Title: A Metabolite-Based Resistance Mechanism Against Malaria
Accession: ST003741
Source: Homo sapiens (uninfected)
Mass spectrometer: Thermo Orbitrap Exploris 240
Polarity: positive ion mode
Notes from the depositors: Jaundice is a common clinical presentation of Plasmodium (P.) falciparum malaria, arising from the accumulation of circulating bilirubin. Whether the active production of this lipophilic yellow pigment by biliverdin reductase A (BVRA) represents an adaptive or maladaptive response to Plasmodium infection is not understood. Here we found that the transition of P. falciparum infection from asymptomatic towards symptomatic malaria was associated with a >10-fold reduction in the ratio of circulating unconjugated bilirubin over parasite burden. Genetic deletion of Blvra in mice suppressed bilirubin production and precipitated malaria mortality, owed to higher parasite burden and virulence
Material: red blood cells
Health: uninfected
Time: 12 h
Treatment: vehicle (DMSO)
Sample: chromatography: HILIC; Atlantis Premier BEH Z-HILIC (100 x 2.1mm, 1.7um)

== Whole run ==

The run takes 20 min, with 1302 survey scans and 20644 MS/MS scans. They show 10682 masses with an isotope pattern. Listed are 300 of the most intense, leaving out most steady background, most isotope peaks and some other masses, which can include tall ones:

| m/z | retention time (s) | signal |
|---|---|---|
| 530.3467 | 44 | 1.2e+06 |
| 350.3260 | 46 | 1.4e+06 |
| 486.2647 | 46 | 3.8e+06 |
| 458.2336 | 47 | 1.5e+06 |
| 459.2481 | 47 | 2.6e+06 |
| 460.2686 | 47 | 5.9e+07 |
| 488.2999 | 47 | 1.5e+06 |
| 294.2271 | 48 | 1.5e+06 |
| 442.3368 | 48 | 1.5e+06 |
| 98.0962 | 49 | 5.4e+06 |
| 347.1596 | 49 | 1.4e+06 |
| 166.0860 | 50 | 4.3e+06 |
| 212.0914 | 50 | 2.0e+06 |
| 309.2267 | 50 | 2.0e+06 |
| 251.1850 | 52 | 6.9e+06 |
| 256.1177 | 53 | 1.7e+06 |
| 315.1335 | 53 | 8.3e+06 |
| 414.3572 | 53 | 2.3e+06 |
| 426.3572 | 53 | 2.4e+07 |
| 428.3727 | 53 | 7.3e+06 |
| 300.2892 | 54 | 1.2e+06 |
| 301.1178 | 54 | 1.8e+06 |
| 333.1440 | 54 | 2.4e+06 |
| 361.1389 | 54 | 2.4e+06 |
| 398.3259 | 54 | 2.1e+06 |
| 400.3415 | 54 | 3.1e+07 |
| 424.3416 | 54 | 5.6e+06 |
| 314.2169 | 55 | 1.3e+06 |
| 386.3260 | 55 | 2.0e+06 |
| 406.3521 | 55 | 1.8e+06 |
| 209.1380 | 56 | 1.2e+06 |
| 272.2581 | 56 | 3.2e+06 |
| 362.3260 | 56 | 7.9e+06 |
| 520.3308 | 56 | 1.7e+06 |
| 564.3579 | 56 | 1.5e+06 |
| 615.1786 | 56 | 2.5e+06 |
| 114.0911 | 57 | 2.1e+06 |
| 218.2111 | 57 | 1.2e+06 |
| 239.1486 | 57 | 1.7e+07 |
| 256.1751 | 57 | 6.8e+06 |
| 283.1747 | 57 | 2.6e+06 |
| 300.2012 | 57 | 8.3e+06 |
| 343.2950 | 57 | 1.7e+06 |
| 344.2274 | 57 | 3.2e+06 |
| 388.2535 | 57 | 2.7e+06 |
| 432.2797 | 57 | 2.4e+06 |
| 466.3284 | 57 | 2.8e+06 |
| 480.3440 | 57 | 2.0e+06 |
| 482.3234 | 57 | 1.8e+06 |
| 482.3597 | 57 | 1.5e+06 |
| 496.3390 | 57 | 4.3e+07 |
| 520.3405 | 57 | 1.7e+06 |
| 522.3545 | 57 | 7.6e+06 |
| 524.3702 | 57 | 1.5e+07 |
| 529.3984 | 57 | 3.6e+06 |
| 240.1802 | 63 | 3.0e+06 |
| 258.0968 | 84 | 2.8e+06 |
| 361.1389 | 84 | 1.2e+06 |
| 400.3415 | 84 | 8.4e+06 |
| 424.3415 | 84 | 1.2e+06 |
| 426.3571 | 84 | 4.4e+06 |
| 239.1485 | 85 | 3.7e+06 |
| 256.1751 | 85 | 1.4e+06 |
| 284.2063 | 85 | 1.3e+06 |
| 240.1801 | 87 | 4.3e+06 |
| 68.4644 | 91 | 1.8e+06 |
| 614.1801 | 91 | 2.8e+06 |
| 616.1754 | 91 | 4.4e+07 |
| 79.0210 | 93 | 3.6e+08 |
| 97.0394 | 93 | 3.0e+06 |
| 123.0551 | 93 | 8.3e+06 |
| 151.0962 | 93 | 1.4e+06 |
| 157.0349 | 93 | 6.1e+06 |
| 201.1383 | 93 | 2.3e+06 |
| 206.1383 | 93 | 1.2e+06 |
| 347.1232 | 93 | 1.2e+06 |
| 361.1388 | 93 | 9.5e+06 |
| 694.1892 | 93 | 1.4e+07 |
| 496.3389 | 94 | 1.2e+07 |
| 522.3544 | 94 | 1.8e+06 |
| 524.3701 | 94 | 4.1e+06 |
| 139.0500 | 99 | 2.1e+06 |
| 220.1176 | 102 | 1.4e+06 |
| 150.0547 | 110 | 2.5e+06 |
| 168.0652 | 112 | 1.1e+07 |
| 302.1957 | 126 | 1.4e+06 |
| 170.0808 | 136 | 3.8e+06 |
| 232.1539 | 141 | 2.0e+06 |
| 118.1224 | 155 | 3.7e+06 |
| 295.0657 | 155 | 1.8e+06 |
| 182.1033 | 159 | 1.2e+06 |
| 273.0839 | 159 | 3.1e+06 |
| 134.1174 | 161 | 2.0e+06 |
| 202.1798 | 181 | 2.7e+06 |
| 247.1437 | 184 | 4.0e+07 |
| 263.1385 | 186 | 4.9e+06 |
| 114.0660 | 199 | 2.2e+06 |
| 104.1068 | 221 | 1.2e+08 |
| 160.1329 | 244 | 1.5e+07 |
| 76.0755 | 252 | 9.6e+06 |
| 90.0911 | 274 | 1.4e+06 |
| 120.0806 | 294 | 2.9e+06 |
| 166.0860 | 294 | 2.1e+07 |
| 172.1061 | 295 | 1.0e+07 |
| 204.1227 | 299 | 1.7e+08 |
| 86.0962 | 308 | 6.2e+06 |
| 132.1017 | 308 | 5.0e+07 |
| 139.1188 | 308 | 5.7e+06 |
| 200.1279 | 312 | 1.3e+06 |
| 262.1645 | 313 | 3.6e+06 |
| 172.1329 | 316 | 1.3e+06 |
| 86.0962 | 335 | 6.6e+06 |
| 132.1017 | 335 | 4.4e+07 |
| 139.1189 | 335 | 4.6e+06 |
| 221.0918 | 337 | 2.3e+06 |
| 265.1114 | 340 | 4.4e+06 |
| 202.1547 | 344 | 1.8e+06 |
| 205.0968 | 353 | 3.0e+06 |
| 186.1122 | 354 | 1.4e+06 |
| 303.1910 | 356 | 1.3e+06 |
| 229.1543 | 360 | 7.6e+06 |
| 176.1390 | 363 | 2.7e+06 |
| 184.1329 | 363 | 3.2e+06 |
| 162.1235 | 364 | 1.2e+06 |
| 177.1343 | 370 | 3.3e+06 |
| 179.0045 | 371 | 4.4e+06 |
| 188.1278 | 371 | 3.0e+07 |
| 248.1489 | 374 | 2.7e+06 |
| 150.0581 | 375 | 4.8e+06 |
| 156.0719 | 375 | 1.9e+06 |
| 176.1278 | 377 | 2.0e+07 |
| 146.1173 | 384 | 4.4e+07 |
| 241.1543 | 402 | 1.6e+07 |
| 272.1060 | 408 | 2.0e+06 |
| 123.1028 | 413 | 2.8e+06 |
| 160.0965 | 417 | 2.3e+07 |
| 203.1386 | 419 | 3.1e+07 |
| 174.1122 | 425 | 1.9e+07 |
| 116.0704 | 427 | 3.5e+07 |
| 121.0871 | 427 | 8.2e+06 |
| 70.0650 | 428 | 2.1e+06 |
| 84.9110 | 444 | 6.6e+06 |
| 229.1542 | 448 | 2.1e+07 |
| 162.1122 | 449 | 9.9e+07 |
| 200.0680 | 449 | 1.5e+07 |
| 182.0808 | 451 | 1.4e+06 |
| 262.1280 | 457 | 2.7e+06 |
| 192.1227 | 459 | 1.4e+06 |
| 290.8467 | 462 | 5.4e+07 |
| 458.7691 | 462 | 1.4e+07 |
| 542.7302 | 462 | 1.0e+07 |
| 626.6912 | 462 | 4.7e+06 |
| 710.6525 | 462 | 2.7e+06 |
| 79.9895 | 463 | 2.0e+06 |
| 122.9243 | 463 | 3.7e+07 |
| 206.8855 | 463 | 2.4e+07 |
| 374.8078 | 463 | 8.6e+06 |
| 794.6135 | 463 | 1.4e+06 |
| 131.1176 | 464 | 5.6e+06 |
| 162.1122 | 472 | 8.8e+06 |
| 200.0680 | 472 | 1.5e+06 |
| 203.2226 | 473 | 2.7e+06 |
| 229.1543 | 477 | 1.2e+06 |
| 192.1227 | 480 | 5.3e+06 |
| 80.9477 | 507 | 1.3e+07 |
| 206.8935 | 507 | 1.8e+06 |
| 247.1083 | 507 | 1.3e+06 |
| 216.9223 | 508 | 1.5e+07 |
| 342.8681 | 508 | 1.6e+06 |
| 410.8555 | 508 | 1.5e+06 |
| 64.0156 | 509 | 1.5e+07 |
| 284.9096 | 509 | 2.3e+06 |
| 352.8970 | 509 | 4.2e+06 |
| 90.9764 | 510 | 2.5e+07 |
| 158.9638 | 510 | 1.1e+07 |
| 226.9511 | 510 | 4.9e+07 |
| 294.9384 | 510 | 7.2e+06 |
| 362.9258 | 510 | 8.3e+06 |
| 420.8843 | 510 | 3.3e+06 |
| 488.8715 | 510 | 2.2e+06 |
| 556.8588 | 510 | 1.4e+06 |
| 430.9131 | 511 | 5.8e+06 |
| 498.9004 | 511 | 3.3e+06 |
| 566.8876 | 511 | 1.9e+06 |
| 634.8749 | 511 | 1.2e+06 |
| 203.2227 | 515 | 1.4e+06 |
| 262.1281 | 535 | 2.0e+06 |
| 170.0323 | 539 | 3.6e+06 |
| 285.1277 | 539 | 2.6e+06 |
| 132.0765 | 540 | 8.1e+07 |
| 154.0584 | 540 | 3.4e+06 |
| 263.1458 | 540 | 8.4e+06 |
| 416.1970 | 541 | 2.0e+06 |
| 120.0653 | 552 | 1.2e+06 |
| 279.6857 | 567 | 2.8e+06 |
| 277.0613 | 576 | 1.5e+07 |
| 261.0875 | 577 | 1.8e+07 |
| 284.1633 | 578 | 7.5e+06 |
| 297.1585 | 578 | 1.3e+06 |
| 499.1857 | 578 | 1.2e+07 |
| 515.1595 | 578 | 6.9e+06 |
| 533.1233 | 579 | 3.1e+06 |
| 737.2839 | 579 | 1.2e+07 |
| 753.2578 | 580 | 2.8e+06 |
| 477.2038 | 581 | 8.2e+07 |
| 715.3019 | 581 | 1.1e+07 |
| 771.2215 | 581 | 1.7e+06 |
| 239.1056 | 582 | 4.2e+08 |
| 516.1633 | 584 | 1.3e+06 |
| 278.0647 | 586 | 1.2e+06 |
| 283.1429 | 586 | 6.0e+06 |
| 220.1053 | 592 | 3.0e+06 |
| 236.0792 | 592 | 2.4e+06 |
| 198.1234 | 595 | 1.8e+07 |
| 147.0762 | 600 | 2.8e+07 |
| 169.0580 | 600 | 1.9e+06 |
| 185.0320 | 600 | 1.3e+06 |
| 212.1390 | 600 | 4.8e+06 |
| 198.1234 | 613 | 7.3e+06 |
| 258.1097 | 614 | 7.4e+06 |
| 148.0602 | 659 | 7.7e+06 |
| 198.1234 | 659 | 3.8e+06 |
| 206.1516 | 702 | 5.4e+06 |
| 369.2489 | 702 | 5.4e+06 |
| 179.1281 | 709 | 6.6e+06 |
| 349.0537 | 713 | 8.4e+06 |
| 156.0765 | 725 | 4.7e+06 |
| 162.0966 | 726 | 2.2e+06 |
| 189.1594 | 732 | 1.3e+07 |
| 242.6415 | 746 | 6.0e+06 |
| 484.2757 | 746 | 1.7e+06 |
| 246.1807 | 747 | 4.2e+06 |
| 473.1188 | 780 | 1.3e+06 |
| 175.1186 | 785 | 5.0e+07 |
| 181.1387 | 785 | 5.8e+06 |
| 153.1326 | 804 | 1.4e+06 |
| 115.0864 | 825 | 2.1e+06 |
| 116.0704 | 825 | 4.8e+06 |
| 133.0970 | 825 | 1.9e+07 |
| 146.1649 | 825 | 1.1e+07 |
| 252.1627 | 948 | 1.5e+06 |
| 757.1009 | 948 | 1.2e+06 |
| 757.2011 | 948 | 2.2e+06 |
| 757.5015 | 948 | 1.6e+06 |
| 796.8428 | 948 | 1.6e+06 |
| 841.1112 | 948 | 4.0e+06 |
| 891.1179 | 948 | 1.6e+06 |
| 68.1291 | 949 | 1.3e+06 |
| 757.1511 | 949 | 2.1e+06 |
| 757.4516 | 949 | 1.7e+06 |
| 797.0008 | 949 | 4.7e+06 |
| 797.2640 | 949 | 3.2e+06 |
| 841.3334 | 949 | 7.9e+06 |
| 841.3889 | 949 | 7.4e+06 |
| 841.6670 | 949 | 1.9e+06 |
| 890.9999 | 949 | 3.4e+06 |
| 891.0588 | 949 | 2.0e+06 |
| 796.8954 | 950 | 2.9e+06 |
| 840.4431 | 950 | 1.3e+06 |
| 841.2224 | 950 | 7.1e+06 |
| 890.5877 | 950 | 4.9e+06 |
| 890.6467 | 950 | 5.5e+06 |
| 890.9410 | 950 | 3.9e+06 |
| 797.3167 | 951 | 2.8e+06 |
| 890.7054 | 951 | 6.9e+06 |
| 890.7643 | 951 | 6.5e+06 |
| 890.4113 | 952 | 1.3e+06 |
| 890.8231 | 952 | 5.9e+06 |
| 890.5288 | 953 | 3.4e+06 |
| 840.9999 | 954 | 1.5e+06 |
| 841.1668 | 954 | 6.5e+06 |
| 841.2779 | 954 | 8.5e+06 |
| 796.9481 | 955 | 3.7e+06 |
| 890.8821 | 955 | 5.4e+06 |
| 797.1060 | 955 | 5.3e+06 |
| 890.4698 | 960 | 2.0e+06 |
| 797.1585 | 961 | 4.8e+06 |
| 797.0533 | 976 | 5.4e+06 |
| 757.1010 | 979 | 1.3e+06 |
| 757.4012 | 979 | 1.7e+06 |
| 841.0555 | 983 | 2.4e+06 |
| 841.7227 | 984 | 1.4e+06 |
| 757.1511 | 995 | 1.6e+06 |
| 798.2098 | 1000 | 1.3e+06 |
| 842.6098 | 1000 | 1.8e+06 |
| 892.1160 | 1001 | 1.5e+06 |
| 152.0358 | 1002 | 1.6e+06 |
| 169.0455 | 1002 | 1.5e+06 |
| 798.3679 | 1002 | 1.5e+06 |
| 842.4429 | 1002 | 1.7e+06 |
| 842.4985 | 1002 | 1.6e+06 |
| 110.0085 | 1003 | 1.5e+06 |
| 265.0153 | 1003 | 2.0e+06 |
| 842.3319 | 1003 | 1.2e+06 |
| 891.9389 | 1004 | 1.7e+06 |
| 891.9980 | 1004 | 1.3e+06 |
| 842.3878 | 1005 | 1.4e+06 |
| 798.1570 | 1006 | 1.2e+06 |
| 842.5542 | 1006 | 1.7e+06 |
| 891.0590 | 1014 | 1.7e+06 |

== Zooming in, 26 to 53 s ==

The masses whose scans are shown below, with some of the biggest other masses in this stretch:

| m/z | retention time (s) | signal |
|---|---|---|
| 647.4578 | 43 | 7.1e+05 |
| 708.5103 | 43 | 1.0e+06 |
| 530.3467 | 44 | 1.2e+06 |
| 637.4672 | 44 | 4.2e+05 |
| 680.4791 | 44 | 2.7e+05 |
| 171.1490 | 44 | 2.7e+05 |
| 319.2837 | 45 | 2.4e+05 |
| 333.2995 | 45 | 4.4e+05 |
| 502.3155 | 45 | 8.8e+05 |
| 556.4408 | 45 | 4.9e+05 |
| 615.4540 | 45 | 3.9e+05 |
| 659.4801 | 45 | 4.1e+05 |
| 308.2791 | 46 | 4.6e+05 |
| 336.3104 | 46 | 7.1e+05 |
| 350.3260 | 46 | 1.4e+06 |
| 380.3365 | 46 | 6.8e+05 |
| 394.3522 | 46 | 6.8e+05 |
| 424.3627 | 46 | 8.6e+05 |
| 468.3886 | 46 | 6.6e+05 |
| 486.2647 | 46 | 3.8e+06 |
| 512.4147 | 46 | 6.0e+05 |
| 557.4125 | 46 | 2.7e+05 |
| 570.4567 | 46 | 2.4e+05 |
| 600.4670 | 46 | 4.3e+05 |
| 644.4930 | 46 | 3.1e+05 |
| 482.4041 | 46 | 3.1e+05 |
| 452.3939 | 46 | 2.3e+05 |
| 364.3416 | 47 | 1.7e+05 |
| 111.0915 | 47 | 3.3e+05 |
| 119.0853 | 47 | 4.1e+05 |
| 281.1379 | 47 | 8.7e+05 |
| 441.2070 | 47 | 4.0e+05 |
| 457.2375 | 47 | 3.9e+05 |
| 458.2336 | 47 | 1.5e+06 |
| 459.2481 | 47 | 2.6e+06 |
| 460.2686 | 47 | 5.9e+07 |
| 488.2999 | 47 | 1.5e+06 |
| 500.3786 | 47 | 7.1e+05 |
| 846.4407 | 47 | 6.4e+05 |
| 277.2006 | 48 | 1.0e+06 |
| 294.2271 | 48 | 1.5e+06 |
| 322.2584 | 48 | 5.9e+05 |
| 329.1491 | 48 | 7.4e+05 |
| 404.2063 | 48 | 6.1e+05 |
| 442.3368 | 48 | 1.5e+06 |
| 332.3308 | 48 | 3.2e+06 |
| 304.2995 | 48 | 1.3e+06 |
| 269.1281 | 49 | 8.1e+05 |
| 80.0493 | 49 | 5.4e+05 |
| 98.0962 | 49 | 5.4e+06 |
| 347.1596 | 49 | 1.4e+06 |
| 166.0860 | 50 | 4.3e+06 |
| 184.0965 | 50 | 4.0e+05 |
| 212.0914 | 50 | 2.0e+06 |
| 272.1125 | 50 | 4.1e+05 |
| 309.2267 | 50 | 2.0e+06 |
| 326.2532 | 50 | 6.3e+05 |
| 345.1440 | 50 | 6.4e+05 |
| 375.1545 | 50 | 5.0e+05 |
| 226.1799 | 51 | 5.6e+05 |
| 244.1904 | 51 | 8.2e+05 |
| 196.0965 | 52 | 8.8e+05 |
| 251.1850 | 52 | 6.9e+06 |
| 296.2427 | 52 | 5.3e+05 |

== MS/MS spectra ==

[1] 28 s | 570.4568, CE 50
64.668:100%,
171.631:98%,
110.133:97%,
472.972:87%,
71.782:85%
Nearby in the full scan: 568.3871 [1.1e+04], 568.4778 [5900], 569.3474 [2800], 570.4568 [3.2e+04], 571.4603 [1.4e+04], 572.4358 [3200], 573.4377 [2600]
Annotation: Ion formula probably C29H64NO9+. This scan alone may not settle the call. Much of the strong signal is not assigned to this ion.

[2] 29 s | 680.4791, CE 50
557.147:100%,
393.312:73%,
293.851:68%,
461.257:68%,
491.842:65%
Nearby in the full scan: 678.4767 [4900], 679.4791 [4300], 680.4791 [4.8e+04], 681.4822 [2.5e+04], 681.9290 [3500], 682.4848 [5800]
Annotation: Ion formula probably C42H67NO4P+. Another ion of the same compound would help confirm this. Much of the strong signal is not assigned to this ion.

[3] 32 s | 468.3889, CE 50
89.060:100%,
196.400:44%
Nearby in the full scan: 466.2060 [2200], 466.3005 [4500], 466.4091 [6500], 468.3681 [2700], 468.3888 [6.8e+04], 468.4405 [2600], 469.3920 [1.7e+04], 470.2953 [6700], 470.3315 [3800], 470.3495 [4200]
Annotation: Ion formula probably C24H54NO7+. This scan alone may not settle the call.
Candidates for C24H50O7 [M+NH4]+, with the chance of each:
  Hexaethylene glycol monododecyl ether, CCCCCCCCCCCCOCCOCCOCCOCCOCCOCCO 0.17
  not listed 0.83

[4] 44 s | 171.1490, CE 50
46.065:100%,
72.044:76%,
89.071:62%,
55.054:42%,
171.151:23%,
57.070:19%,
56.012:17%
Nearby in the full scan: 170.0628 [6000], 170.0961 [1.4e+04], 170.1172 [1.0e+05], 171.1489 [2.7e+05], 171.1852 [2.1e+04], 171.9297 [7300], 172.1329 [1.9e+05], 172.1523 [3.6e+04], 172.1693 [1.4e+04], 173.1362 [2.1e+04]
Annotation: C9H18N2O, seen as [M+H]+; assigned to 3-Cyclohexyl-1,1-dimethylurea, CN(C)C(=O)NC1CCCCC1. Class: Organic carbonic acids and derivatives.
Peaks:
  89.071 C3H9N2O+ (C6H10 lost)
  72.044 C3H6NO+ (C6H13N lost)
  57.070 C4H9+
  55.054 C4H7+
  46.065 C2H8N+
Candidates for C9H18N2O [M+H]+, with the chance of each:
  3-Cyclohexyl-1,1-dimethylurea, CN(C)C(=O)NC1CCCCC1 0.91
  not listed 0.09

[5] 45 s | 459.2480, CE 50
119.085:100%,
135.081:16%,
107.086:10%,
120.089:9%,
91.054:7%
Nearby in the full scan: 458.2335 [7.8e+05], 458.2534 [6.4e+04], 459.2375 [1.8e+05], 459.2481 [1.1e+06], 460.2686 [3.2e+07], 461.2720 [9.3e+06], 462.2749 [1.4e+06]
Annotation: Ranked ion formulas (unconfirmed): C25H35N2O6+ 0.80. If right, neutral C25H34N2O6, [M+H]+. Assuming C25H35N2O6+: assigned ions: 135.081 C9H11O+, 119.085 C9H11+, 107.086 C8H11+, 91.054 C7H7+.

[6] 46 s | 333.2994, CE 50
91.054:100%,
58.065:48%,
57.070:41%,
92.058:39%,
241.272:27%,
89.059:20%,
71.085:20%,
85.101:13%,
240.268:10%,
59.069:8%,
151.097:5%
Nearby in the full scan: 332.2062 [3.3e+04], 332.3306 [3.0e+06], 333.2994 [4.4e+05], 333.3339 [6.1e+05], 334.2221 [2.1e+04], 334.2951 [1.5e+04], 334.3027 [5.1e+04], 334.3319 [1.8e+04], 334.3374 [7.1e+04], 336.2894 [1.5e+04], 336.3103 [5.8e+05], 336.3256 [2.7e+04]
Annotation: Tentatively 2-[2-(2-tridecoxyethoxy)ethoxy]ethanol, CCCCCCCCCCCCCOCCOCCOCCO or a related isomer (C19H40O4, [M+H]+). The spectrum may be mixed.
Peaks:
  151.097 C6H15O4+
  91.054 C7H7+
  85.101 C6H13+
  71.085 C5H11+
  57.070 C4H9+

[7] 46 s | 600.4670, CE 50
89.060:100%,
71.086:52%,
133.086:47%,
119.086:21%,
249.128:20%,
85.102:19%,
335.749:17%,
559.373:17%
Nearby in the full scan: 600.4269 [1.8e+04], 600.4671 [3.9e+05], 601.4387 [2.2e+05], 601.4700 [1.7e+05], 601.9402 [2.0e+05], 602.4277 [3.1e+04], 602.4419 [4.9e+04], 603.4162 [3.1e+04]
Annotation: [M+NH4]+ of C30H62O10; probably Polidocanol, CCCCCCCCCCCCOCCOCCOCCOCCOCCOCCOCCOCCOCCO or a near isomer. Class: Organooxygen compounds.
Peaks:
  133.086 C6H13O3+
  119.086 C9H11+
  89.060 C4H9O2+
  85.102 C6H13+
  71.086 C5H11+

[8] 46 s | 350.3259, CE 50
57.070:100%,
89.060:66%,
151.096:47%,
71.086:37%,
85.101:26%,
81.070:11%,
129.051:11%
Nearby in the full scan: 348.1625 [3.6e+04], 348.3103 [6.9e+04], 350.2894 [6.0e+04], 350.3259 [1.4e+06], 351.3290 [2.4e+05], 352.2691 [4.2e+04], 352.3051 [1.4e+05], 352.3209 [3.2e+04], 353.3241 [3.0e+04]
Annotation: Tentatively 2-[2-(2-tridecoxyethoxy)ethoxy]ethanol, CCCCCCCCCCCCCOCCOCCOCCO or a related isomer (C19H40O4, [M+NH4]+). Class: Organooxygen compounds.
Peaks:
  151.096 C6H15O4+
  85.101 C6H13+
  81.070 C6H9+
  71.086 C5H11+
  57.070 C4H9+

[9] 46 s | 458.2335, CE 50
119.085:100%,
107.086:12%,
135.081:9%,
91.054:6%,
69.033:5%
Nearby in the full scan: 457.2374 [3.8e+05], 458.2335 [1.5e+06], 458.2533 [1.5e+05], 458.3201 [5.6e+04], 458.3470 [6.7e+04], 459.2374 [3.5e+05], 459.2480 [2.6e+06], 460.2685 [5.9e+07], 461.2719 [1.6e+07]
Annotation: Low-mass fragments fit 119.085 C9H11+, 107.086 C8H11+, 91.054 C7H7+.

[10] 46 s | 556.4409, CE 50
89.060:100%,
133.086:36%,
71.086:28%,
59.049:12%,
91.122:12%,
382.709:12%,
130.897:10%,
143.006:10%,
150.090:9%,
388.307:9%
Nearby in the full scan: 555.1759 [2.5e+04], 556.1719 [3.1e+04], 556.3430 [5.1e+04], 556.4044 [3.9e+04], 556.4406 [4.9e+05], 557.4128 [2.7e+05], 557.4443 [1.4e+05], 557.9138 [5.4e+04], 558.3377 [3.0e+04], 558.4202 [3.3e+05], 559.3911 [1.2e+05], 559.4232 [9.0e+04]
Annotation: Tentatively Octaethylene glycol monododecyl ether, CCCCCCCCCCCCOCCOCCOCCOCCOCCOCCOCCOCCO or a related isomer (C28H58O9, [M+NH4]+). Class: Organooxygen compounds.
Peaks:
  133.086 C6H13O3+
  89.060 C4H9O2+
  71.086 C5H11+
  59.049 C3H7O+

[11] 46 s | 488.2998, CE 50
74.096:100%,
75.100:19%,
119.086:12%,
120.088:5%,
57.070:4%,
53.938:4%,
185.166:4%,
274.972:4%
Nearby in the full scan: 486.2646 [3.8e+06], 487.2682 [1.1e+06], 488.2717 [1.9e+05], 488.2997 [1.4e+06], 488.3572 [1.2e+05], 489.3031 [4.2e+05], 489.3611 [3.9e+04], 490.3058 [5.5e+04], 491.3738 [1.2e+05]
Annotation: Ion formula probably C28H42NO6+. This scan alone may not settle the call.
Peaks:
  119.086 C9H11+
  74.096 C4H12N+
  57.070 C4H9+

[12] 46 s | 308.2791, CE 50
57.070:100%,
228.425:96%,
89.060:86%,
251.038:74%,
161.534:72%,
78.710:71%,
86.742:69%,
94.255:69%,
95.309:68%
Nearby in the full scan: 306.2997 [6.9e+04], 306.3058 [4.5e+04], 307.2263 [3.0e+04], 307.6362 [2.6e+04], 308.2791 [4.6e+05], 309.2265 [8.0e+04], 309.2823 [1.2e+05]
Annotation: Composition C16H38NO4+; not identified further. Another ion of the same compound would help confirm this. Much of the strong signal is not assigned to this ion.

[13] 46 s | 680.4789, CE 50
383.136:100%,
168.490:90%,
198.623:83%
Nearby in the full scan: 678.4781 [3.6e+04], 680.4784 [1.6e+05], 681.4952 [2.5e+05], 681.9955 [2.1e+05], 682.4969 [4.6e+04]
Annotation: Composition C42H67NO4P+; not identified further. This scan alone may not settle the call. Much of the strong signal is not assigned to this ion.

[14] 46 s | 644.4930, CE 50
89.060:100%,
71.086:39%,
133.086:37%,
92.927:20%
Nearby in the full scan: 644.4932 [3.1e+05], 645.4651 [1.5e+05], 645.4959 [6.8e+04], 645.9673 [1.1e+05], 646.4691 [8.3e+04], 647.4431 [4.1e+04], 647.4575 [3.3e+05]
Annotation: [M+NH4]+ of C32H66O11; probably CCCCCCCCCCCCOCCOCCOCCOCCOCCOCCOCCOCCOCCOCCO or a near isomer. Class: Organooxygen compounds.
Peaks:
  133.086 C6H13O3+
  89.060 C4H9O2+
  71.086 C5H11+

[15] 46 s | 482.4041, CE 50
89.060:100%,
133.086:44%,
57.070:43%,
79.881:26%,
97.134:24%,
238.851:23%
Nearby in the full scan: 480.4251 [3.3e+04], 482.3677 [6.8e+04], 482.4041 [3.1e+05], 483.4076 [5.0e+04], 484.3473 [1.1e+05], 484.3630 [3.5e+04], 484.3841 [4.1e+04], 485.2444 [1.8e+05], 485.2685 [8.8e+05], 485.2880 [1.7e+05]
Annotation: Tentatively CCCCCCCCCCCCCOCCOCCOCCOCCOCCOCCO or a related isomer (C25H52O7, [M+NH4]+). Class: Organooxygen compounds.
Peaks:
  57.070 C4H9+
Candidates for C25H52O7 [M+NH4]+, with the chance of each:
  CCCCCCCCCCCCCOCCOCCOCCOCCOCCOCCO 0.30
  CC(C)CCCCCCCCCCOCCOCCOCCOCCOCCOCCO 0.04
  not listed 0.66

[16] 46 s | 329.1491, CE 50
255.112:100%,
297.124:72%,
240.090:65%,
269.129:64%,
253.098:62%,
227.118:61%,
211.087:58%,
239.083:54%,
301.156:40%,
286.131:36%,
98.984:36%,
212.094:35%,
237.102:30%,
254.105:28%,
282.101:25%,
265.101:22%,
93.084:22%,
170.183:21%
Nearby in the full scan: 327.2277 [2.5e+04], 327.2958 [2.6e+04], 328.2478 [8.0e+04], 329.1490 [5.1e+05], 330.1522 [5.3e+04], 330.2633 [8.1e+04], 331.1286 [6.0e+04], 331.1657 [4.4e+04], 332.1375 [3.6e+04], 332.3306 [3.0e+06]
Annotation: C18H21N2O4+; most likely C18H20N2O4 as [M+H]+. No structure assigned.
Peaks:
  297.124 C17H17N2O3+ (CH4O lost)
  286.131 C16H18N2O3+•
  269.129 C16H17N2O2+ (C2H4O2 lost)
  255.112 C15H15N2O2+ (C3H6O2 lost)
  254.105 C15H14N2O2+•
  253.098 C15H13N2O2+ (C3H8O2 lost)
  240.090 C14H12N2O2+•
  237.102 C15H13N2O+ (C3H8O3 lost)
  227.118 C14H15N2O+
  212.094 C13H12N2O+•
  211.087 C13H11N2O+
Candidates for C18H20N2O4 [M+H]+, with the chance of each:
  C=CC1=C(C)C(=O)NC1=Cc1[nH]c(C=O)c(CCC(=O)OC)c1C 0.13
  CCC1=C2CCc3c([nH]c(C=O)c3CCC(=O)OC)C=C2NC1=O 0.06
  C=CC1=C(C)C(=Cc2[nH]c(C=O)c(CCC(=O)OC)c2C)NC1=O 0.05
  not listed 0.76

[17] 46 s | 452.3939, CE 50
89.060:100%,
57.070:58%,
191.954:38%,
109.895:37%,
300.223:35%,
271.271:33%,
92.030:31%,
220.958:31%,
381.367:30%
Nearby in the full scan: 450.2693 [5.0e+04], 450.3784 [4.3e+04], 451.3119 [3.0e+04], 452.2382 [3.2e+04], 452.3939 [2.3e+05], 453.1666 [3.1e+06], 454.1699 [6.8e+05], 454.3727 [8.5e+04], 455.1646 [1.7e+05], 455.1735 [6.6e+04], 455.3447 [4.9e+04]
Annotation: Composition C24H54NO6+; not identified further. This scan alone may not settle the call. Much of the strong signal is not assigned to this ion.

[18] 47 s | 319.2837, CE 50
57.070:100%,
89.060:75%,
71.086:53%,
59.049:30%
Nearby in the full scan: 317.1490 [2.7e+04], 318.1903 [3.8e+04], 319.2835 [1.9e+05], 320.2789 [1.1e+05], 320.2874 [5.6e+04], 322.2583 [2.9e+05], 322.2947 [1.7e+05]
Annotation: Tentatively 6-[2-(2-octoxyethoxy)ethoxy]hexan-1-ol, CCCCCCCCOCCOCCOCCCCCCO or a related isomer (C18H38O4, [M+H]+). Class: Organooxygen compounds.
Peaks:
  71.086 C5H11+
  59.049 C3H7O+
  57.070 C4H9+

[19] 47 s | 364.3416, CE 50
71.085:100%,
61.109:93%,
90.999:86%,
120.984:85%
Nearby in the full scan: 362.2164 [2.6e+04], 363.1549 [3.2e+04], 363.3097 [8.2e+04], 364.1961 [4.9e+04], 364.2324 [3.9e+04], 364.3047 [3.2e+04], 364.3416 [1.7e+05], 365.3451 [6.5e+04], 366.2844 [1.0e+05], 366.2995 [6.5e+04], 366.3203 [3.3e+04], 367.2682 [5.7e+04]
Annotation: Ion formula probably C20H46NO4+. This scan alone may not settle the call. Much of the strong signal is not assigned to this ion.

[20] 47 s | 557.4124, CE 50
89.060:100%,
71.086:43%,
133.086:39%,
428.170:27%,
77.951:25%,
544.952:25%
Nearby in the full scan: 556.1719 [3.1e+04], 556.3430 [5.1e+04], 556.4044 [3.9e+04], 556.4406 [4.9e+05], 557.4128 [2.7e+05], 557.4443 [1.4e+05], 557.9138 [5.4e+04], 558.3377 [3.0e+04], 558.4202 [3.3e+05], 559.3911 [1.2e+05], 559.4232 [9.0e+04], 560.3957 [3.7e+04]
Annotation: Low-mass fragments fit 133.086 C6H13O3+, 89.060 C4H9O2+, 71.086 C5H11+. Often a marker: 133.086 (polyethylene glycol unit), 89.060 (polyethylene glycol unit); isomers are possible.

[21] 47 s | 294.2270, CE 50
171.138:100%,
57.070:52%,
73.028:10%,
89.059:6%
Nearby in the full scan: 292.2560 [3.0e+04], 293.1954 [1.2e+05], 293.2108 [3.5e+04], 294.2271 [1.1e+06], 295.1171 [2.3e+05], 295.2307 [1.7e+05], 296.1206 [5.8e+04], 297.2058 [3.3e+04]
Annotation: C14H32NO5+; most likely C14H28O5 as [M+NH4]+. No structure assigned. Much of the strong signal is not assigned to this ion.

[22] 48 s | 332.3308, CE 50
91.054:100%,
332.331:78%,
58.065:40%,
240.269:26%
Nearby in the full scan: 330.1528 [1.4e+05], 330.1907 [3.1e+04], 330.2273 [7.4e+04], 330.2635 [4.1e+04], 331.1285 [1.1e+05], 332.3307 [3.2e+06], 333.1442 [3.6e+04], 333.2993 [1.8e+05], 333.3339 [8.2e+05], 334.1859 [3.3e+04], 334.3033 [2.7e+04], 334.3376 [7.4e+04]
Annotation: Benzyl-dimethyl-tetradecylammonium, CCCCCCCCCCCCCC[N+](C)(C)Cc1ccccc1 or a close isomer (C23H42N, [M]+). Class: Benzene and substituted derivatives.
Peaks:
  332.331 precursor
  240.269 C16H34N+ (C7H8 lost)
  91.054 C7H7+
  58.065 C3H8N+

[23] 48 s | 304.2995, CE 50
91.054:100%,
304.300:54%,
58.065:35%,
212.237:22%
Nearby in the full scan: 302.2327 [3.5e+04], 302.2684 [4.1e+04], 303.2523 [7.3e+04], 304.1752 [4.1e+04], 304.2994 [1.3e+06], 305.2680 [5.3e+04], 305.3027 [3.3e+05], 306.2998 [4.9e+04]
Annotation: Benzododecinium, CCCCCCCCCCCC[N+](C)(C)Cc1ccccc1 or a close isomer (C21H38N, [M]+). Class: Benzene and substituted derivatives.
Peaks:
  304.300 precursor
  212.237 C14H30N+ (C7H8 lost)
  91.054 C7H7+
  58.065 C3H8N+

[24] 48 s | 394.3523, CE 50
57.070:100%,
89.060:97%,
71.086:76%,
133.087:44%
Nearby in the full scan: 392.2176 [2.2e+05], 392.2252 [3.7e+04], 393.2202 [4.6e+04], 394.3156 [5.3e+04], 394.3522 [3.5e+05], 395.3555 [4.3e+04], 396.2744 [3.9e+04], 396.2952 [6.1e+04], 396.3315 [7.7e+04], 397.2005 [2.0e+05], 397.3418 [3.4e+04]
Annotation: C21H48NO5+; most likely C21H44O5 as [M+NH4]+. No structure assigned. Class: Organooxygen compounds.
Peaks:
  71.086 C5H11+
  57.070 C4H9+
Candidates for C21H44O5 [M+NH4]+, with the chance of each:
  2-[2-[2-(2-tridecoxyethoxy)ethoxy]ethoxy]ethanol, CCCCCCCCCCCCCOCCOCCOCCOCCO 0.48
  not listed 0.52

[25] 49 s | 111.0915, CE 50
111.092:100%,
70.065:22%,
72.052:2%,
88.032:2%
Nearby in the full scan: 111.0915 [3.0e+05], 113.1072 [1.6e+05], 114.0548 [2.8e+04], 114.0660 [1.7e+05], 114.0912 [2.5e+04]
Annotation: Composition C6H11N2+; not identified further.
Peaks:
  111.092 precursor
  70.065 C4H8N+ (C2H3N lost)

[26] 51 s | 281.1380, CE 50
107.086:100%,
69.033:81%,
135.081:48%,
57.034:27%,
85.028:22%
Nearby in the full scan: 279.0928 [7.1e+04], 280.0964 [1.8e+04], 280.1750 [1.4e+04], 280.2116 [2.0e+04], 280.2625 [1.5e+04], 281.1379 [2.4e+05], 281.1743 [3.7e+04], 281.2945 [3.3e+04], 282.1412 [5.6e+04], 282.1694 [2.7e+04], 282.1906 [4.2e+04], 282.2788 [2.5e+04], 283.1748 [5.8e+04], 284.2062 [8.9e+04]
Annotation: Composition C15H21O5+; not identified further.
Peaks:
  135.081 C9H11O+
  107.086 C8H11+
  85.028 C4H5O2+
  69.033 C4H5O+
  57.034 C3H5O+

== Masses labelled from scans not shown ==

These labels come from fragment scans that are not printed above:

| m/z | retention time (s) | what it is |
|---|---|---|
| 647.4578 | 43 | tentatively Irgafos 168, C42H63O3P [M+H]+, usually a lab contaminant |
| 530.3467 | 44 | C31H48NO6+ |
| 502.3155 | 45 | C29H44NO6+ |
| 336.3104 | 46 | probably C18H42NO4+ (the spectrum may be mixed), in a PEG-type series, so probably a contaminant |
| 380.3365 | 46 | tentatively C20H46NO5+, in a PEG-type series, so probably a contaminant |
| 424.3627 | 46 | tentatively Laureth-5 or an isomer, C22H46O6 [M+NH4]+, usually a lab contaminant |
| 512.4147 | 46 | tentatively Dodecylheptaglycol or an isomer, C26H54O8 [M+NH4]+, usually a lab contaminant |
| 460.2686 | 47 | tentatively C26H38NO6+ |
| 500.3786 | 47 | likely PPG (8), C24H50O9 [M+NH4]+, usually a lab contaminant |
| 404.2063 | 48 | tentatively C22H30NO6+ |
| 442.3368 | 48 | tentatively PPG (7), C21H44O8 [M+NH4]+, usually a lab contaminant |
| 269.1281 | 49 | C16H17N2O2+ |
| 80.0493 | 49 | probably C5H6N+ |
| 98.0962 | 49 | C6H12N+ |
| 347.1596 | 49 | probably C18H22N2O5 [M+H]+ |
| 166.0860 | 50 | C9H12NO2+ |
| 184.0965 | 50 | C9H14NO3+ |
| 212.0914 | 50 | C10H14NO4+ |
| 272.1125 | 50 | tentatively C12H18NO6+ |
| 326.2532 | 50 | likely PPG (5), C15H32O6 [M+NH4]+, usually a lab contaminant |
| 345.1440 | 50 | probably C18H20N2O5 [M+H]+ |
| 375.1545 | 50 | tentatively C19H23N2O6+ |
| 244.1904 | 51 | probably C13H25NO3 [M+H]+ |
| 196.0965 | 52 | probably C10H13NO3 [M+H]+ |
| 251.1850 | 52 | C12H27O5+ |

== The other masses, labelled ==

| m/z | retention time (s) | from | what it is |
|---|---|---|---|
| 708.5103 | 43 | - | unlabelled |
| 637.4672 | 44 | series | likely an ethoxylated polymer, in a series 44.026 Da apart in neutral mass |
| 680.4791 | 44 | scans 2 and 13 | tentatively C42H67NO4P+ (the spectrum may be mixed) |
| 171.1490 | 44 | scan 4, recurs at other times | 3-Cyclohexyl-1,1-dimethylurea, C9H18N2O [M+H]+ (perhaps background, or a peak's tail) |
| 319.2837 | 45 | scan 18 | tentatively 6-[2-(2-octoxyethoxy)ethoxy]hexan-1-ol or an isomer, C18H38O4 [M+H]+ |
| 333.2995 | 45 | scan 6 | tentatively 2-[2-(2-tridecoxyethoxy)ethoxy]ethanol or an isomer, C19H40O4 [M+H]+ (the spectrum may be mixed), usually a lab contaminant |
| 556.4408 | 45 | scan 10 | tentatively Octaethylene glycol monododecyl ether or an isomer, C28H58O9 [M+NH4]+, usually a lab contaminant |
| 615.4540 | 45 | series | likely an ethoxylated polymer, in a series 44.026 Da apart in neutral mass |
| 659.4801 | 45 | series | likely an ethoxylated polymer, in a series 44.026 Da apart in neutral mass |
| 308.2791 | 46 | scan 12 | probably C16H38NO4+ (the spectrum may be mixed) |
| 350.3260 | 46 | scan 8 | tentatively 2-[2-(2-tridecoxyethoxy)ethoxy]ethanol or an isomer, C19H40O4 [M+NH4]+, usually a lab contaminant |
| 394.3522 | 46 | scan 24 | probably C21H44O5 [M+NH4]+ |
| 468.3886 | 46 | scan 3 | tentatively C24H54NO7+, in a PEG-type series, so probably a contaminant |
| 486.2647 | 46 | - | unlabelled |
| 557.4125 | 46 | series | likely an ethoxylated polymer, in a series 44.026 Da apart in neutral mass |
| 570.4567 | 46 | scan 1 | tentatively C29H64NO9+ (the spectrum may be mixed) |
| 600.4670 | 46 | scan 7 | likely Polidocanol or an isomer, C30H62O10 [M+NH4]+, usually a lab contaminant |
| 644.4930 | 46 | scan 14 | likely CCCCCCCCCCCCOCCOCCOCCOCCOCCOCCOCCOCCOCCOCCO or an isomer, C32H66O11 [M+NH4]+, usually a lab contaminant |
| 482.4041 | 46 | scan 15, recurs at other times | tentatively CCCCCCCCCCCCCOCCOCCOCCOCCOCCOCCO or an isomer, C25H52O7 [M+NH4]+, usually a lab contaminant (perhaps background, or a peak's tail) |
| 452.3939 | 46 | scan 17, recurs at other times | probably C24H54NO6+ (the spectrum may be mixed) (perhaps background, or a peak's tail) |
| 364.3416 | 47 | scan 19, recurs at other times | tentatively C20H46NO4+ (the spectrum may be mixed) (perhaps background, or a peak's tail) |
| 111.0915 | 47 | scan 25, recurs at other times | C6H11N2+ (perhaps background, or a peak's tail) |
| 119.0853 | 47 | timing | probably an in-source fragment of the molecule that gives 600.4670 (likely Polidocanol or an isomer), usually a lab contaminant |
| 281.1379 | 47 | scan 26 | C15H21O5+ |
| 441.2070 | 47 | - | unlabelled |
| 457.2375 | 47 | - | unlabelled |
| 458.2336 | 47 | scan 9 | unlabelled |
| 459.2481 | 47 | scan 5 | unlabelled |
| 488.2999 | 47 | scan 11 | tentatively C28H42NO6+ |
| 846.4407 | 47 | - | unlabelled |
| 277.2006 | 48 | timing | probably [M+H]+ of the molecule that gives 294.2271 (C14H28O5) |
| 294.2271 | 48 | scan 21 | probably C14H28O5 [M+NH4]+ (the spectrum may be mixed) |
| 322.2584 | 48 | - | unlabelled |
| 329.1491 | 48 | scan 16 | probably C18H20N2O4 [M+H]+ |
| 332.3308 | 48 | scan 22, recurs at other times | Benzyl-dimethyl-tetradecylammonium or an isomer, C23H42N [M]+, usually a lab contaminant (perhaps background, or a peak's tail) |
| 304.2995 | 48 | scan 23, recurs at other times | Benzododecinium or an isomer, C21H38N [M]+, usually a lab contaminant (perhaps background, or a peak's tail) |
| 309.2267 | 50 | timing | probably [M+H]+ of the molecule that gives 326.2532 (likely PPG (5)), usually a lab contaminant |
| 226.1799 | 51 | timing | probably [M+H-H2O]+ of the molecule that gives 244.1904 (C13H25NO3) |
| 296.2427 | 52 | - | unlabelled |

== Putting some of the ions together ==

- At 46 s, 2 masses probably come from one molecule, likely Polidocanol or an isomer (C30H62O10), usually a lab contaminant: 600.4670 [M+NH4]+ and 119.0853 fragment.
- At 48 s, 2 masses probably come from one molecule, C14H28O5: 294.2271 [M+NH4]+ and 277.2006 [M+H]+.
- At 50 s, 2 masses probably come from one molecule, likely PPG (5) (C15H32O6), usually a lab contaminant: 326.2532 [M+NH4]+ and 309.2267 [M+H]+.
- At 51 s, 2 masses probably come from one molecule, C13H25NO3: 244.1904 [M+H]+ and 226.1799 [M+H-H2O]+.